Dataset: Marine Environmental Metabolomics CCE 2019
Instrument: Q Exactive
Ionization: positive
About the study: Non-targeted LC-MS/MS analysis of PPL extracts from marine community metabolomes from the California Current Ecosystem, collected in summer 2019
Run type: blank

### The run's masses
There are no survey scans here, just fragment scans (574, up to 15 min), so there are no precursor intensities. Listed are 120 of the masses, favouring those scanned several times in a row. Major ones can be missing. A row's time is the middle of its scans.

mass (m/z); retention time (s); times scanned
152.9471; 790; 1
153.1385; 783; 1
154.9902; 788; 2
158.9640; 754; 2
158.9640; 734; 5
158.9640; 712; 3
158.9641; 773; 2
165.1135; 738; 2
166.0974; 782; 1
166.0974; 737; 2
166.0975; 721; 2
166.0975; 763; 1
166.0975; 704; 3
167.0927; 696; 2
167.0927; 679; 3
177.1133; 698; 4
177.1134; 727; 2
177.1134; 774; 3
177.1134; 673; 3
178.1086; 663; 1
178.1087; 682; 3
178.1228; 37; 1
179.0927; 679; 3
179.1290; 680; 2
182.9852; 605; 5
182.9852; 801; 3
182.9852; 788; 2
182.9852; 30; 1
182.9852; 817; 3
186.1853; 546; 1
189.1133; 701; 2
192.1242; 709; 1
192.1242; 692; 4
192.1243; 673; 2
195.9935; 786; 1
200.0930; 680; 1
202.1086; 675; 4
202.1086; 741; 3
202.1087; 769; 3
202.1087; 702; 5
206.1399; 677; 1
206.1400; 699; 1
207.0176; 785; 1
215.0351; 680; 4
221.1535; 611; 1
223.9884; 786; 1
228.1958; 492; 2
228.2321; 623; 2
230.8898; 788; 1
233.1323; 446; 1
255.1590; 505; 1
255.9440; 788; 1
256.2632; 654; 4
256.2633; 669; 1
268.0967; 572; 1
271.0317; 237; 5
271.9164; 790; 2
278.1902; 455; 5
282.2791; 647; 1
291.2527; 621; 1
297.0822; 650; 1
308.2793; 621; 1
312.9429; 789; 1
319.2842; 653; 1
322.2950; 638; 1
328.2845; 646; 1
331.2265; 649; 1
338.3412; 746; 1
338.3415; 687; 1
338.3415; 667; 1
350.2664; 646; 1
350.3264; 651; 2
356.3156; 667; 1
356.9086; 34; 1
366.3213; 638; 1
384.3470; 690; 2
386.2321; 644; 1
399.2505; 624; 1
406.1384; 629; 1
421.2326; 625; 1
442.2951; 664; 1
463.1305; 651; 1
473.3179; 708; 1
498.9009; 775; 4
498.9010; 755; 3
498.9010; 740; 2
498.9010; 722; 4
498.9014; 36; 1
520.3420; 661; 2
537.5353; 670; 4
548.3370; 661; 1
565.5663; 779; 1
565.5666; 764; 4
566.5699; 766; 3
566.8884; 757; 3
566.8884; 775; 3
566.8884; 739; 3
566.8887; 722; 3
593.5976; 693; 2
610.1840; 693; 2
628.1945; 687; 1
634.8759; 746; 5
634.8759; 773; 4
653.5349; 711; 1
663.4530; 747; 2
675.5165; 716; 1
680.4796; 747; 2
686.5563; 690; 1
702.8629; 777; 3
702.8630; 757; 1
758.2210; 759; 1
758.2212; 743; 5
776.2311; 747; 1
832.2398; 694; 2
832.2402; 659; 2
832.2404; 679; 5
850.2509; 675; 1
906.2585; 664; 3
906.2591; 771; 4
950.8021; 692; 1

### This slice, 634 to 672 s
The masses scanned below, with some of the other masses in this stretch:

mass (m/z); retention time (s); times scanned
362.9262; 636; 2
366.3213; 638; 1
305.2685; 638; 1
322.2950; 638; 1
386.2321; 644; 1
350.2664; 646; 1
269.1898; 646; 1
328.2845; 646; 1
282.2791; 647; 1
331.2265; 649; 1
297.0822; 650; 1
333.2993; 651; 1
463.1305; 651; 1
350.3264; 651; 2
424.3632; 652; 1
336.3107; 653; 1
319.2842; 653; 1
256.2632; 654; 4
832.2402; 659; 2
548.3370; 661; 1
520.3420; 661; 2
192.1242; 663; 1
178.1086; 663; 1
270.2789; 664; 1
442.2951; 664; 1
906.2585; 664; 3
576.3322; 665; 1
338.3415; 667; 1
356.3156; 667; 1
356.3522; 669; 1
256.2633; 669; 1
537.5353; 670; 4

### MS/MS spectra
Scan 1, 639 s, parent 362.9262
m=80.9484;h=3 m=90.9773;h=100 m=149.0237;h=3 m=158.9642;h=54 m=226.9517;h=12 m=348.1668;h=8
Reads as salt cluster ion. Confidence 0.94.

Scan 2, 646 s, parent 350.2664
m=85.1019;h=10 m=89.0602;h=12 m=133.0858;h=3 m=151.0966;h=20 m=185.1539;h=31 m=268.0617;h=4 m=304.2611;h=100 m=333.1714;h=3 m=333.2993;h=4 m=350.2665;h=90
Composition C19H37NNaO3+; not identified further. Another ion of the same compound would help confirm this.

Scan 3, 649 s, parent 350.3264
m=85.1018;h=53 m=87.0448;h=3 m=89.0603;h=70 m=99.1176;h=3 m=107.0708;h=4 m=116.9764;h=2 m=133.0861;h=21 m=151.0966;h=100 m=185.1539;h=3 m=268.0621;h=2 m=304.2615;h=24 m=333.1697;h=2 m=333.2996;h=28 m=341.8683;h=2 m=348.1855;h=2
Tentatively 2-[2-(2-tridecoxyethoxy)ethoxy]ethanol, CCCCCCCCCCCCCOCCOCCOCCO or a related isomer (C19H40O4, [M+NH4]+). Confidence 0.57.
Peaks: m/z 85.1018 C6H13+; m/z 107.0708 C4H11O3+; m/z 151.0966 C6H15O4+

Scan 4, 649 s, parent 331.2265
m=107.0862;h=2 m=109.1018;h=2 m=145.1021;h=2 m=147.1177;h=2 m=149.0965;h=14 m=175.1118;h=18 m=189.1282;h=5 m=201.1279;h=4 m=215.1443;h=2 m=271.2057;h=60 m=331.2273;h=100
Ion C21H31O3+, likely [M+H]+ of C21H30O3; structure open.

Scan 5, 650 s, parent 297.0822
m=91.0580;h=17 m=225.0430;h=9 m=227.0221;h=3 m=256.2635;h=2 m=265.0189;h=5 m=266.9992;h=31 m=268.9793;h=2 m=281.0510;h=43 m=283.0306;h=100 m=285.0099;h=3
Probably not a sample metabolite as such: iron adduct ion, FeC10H25O4S+. Confidence 0.68.

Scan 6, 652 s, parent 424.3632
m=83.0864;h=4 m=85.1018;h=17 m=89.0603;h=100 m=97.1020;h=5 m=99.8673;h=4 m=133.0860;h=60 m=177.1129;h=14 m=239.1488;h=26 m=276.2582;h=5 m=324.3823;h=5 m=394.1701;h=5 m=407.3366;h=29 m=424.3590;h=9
Likely Laureth-5, CCCCCCCCCCCCOCCOCCOCCOCCOCCO or a close isomer (C22H46O6, [M+NH4]+). Confidence 0.81. Class: Organooxygen compounds.
Peaks: m/z 83.0864 C6H11+; m/z 85.1018 C6H13+; m/z 97.1020 C7H13+; m/z 239.1488 C10H23O6+

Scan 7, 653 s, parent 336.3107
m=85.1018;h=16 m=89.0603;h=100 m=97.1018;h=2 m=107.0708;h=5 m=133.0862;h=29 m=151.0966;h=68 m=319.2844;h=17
Likely Triethylene Glycol Monododecyl Ether, CCCCCCCCCCCCOCCOCCOCCO or a close isomer (C18H38O4, [M+NH4]+). Confidence 0.72.
Peaks: m/z 85.1018 C6H13+; m/z 107.0708 C4H11O3+; m/z 151.0966 C6H15O4+; m/z 319.2844 C18H39O4+

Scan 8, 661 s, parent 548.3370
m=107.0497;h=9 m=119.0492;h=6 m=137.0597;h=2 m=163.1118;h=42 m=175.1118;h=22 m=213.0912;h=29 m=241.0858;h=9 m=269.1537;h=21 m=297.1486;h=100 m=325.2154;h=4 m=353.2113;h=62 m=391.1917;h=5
Candidate ion formulas, none certain: C34H46NO5+ 0.72. If C34H46NO5+: peaks explained: 391.1917 C25H27O4+, 353.2113 C23H29O3+, 297.1486 C19H21O3+, 269.1537 C18H21O2+, 213.0912 C14H13O2+, 175.1118 C12H15O+, 163.1118 C11H15O+, 119.0492 C8H7O+, 107.0497 C7H7O+.

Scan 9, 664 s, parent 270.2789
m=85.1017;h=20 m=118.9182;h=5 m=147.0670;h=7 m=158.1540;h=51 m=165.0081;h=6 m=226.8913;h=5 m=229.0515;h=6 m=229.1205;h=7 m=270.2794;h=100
Composition C17H36NO+; not identified further. A better scan would help confirm this. Confidence 0.91.
Peaks: m/z 85.1017 C6H13+; m/z 158.1540 C9H20NO+; m/z 270.2794 C17H36NO+ (precursor)
Structure candidates for C17H35NO [M+H]+, most likely first: Capsi-amide, CC(=O)NCCCCCCCCCCCCC(C)C, p=0.07; N-(propan-2-yl)tetradecanamide, CCCCCCCCCCCCCC(=O)NC(C)C, p=0.03; other, p=0.90

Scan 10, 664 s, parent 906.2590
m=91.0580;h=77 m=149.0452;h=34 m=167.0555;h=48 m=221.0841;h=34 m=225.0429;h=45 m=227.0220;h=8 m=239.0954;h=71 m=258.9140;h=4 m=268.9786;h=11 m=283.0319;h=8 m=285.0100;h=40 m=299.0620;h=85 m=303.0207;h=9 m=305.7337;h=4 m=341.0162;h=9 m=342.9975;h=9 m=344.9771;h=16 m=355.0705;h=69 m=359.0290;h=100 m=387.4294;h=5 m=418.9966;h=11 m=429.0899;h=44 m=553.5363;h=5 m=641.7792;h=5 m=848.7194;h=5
Reads as siloxane background ion. Confidence 0.95.

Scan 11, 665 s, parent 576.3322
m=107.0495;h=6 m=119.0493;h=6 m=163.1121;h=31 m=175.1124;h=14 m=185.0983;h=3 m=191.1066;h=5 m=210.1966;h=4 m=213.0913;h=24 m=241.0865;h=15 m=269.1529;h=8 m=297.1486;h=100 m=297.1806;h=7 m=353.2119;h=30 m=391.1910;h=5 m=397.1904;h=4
Fragments with one fitting formula: 163.1121 C11H15O+, 107.0495 C7H7O+.

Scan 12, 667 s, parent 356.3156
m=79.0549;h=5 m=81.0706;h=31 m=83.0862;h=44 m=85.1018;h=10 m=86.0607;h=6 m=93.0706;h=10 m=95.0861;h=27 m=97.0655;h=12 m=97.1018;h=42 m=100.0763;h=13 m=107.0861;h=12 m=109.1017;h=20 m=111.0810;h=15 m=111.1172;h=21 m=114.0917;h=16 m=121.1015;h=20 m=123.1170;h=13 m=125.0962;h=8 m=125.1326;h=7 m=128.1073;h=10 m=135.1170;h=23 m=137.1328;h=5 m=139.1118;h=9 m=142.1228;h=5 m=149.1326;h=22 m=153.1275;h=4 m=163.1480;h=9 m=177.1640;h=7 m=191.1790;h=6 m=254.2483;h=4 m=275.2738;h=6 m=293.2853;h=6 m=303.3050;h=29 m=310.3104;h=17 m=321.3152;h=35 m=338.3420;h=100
Ion C21H42NO3+, likely [M+H]+ of C21H41NO3; structure open. Confidence 0.88.
Peaks: m/z 79.0549 C6H7+; m/z 81.0706 C6H9+; m/z 83.0862 C6H11+; m/z 85.1018 C6H13+; m/z 86.0607 C4H8NO+; m/z 93.0706 C7H9+; m/z 95.0861 C7H11+; m/z 97.0655 C6H9O+; m/z 97.1018 C7H13+; m/z 100.0763 C5H10NO+; m/z 107.0861 C8H11+; m/z 109.1017 C8H13+; m/z 111.0810 C7H11O+; m/z 111.1172 C8H15+; m/z 114.0917 C6H12NO+; m/z 121.1015 C9H13+; m/z 123.1170 C9H15+; m/z 125.0962 C8H13O+; m/z 125.1326 C9H17+; m/z 128.1073 C7H14NO+; m/z 135.1170 C10H15+; m/z 137.1328 C10H17+; m/z 139.1118 C9H15O+; m/z 142.1228 C8H16NO+; m/z 149.1326 C11H17+; m/z 153.1275 C10H17O+; m/z 163.1480 C12H19+; m/z 177.1640 C13H21+; m/z 275.2738 C20H35+; m/z 293.2853 C20H37O+

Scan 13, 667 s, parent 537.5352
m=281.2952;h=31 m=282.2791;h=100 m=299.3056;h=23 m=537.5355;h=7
Composition C34H69N2O2+; not identified further.

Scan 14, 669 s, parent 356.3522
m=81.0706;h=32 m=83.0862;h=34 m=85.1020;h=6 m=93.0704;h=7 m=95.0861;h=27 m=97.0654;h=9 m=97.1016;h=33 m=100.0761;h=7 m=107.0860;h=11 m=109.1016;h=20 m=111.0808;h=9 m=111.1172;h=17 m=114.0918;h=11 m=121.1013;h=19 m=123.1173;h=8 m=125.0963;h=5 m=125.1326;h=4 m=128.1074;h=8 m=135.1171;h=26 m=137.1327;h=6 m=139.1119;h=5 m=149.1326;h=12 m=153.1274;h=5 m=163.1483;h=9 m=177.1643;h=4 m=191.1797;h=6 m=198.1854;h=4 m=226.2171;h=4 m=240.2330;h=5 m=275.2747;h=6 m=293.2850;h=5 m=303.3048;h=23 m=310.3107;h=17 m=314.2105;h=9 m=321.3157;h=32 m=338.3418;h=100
Ion C22H46NO2+, likely [M+H]+ of C22H45NO2; structure open. Confidence 0.90. Class: Fatty Acyls.
Peaks: m/z 81.0706 C6H9+; m/z 83.0862 C6H11+; m/z 85.1020 C6H13+; m/z 93.0704 C7H9+; m/z 95.0861 C7H11+; m/z 97.0654 C6H9O+; m/z 97.1016 C7H13+; m/z 100.0761 C5H10NO+; m/z 107.0860 C8H11+; m/z 109.1016 C8H13+; m/z 111.0808 C7H11O+; m/z 111.1172 C8H15+; m/z 114.0918 C6H12NO+; m/z 121.1013 C9H13+; m/z 123.1173 C9H15+; m/z 125.0963 C8H13O+; m/z 125.1326 C9H17+; m/z 128.1074 C7H14NO+; m/z 135.1171 C10H15+; m/z 137.1327 C10H17+; m/z 139.1119 C9H15O+; m/z 149.1326 C11H17+; m/z 153.1274 C10H17O+; m/z 163.1483 C12H19+; m/z 177.1643 C13H21+; m/z 191.1797 C14H23+; m/z 198.1854 C12H24NO+; m/z 226.2171 C14H28NO+; m/z 240.2330 C15H30NO+; m/z 275.2747 C20H35+; m/z 293.2850 C20H37O+; m/z 303.3048 C22H39+; m/z 310.3107 C20H40NO+; m/z 321.3157 C22H41O+; m/z 338.3418 C22H44NO+

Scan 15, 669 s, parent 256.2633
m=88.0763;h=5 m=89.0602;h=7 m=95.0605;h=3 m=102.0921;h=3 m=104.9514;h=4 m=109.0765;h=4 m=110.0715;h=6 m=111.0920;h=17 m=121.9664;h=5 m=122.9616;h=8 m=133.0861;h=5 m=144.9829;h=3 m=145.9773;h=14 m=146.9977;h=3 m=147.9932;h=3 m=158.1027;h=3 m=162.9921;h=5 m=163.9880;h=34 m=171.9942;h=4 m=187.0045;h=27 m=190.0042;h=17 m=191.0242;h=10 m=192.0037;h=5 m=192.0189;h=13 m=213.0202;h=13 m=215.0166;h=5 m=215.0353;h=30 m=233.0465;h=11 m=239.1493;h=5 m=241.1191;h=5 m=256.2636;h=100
Tentative composition C16H34NO+. A better scan would help confirm this. Much of the strong signal is not assigned to this ion.

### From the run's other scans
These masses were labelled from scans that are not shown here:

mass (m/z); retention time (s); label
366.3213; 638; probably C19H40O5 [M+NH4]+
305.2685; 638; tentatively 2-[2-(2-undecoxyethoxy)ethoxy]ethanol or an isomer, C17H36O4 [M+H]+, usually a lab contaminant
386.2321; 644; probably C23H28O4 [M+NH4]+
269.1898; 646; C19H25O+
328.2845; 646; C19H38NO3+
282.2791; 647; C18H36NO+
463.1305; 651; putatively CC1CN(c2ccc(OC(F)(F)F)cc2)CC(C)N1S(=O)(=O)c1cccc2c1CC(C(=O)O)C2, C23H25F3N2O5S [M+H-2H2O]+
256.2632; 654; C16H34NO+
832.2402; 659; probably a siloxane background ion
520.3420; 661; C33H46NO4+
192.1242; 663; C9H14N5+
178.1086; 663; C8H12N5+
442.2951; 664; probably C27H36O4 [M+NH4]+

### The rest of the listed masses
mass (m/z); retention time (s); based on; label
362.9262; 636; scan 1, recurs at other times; probably a salt cluster ion (perhaps background, or a peak's tail)
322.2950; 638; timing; probably [M+NH4]+ of the molecule that gives 305.2685 (tentatively 2-[2-(2-undecoxyethoxy)ethoxy]ethanol or an isomer), usually a lab contaminant
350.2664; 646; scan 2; probably C19H37NNaO3+
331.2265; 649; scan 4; probably C21H30O3 [M+H]+
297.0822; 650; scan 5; probably an iron adduct ion
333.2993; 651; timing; probably [M+H]+ of the molecule that gives 350.3264 (tentatively 2-[2-(2-tridecoxyethoxy)ethoxy]ethanol or an isomer), usually a lab contaminant
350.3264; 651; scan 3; tentatively 2-[2-(2-tridecoxyethoxy)ethoxy]ethanol or an isomer, C19H40O4 [M+NH4]+, usually a lab contaminant
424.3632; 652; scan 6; likely Laureth-5 or an isomer, C22H46O6 [M+NH4]+, usually a lab contaminant
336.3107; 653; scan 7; likely Triethylene Glycol Monododecyl Ether or an isomer, C18H38O4 [M+NH4]+, usually a lab contaminant
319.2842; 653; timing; probably [M+H]+ of the molecule that gives 336.3107 (likely Triethylene Glycol Monododecyl Ether or an isomer), usually a lab contaminant
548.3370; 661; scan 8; unassigned
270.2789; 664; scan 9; probably C17H36NO+
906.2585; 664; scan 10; probably a siloxane background ion
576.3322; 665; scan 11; unassigned
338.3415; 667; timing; probably [M+H-H2O]+ of the molecule that gives 356.3522 (C22H45NO2)
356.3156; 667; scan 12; probably C21H41NO3 [M+H]+
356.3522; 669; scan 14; probably C22H45NO2 [M+H]+
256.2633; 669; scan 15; tentatively C16H34NO+ (the spectrum may be mixed)
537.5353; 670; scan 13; probably C34H69N2O2+

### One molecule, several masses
- At 638 s, 2 masses probably come from one molecule, tentatively 2-[2-(2-undecoxyethoxy)ethoxy]ethanol or an isomer (C17H36O4), usually a lab contaminant: 305.2685 [M+H]+ and 322.2950 [M+NH4]+.
- At 651 s, 2 masses probably come from one molecule, tentatively 2-[2-(2-tridecoxyethoxy)ethoxy]ethanol or an isomer (C19H40O4), usually a lab contaminant: 350.3264 [M+NH4]+ and 333.2993 [M+H]+.
- At 653 s, 2 masses probably come from one molecule, likely Triethylene Glycol Monododecyl Ether or an isomer (C18H38O4), usually a lab contaminant: 336.3107 [M+NH4]+ and 319.2842 [M+H]+.
- At 669 s, 2 masses probably come from one molecule, C22H45NO2: 356.3522 [M+H]+ and 338.3415 [M+H-H2O]+.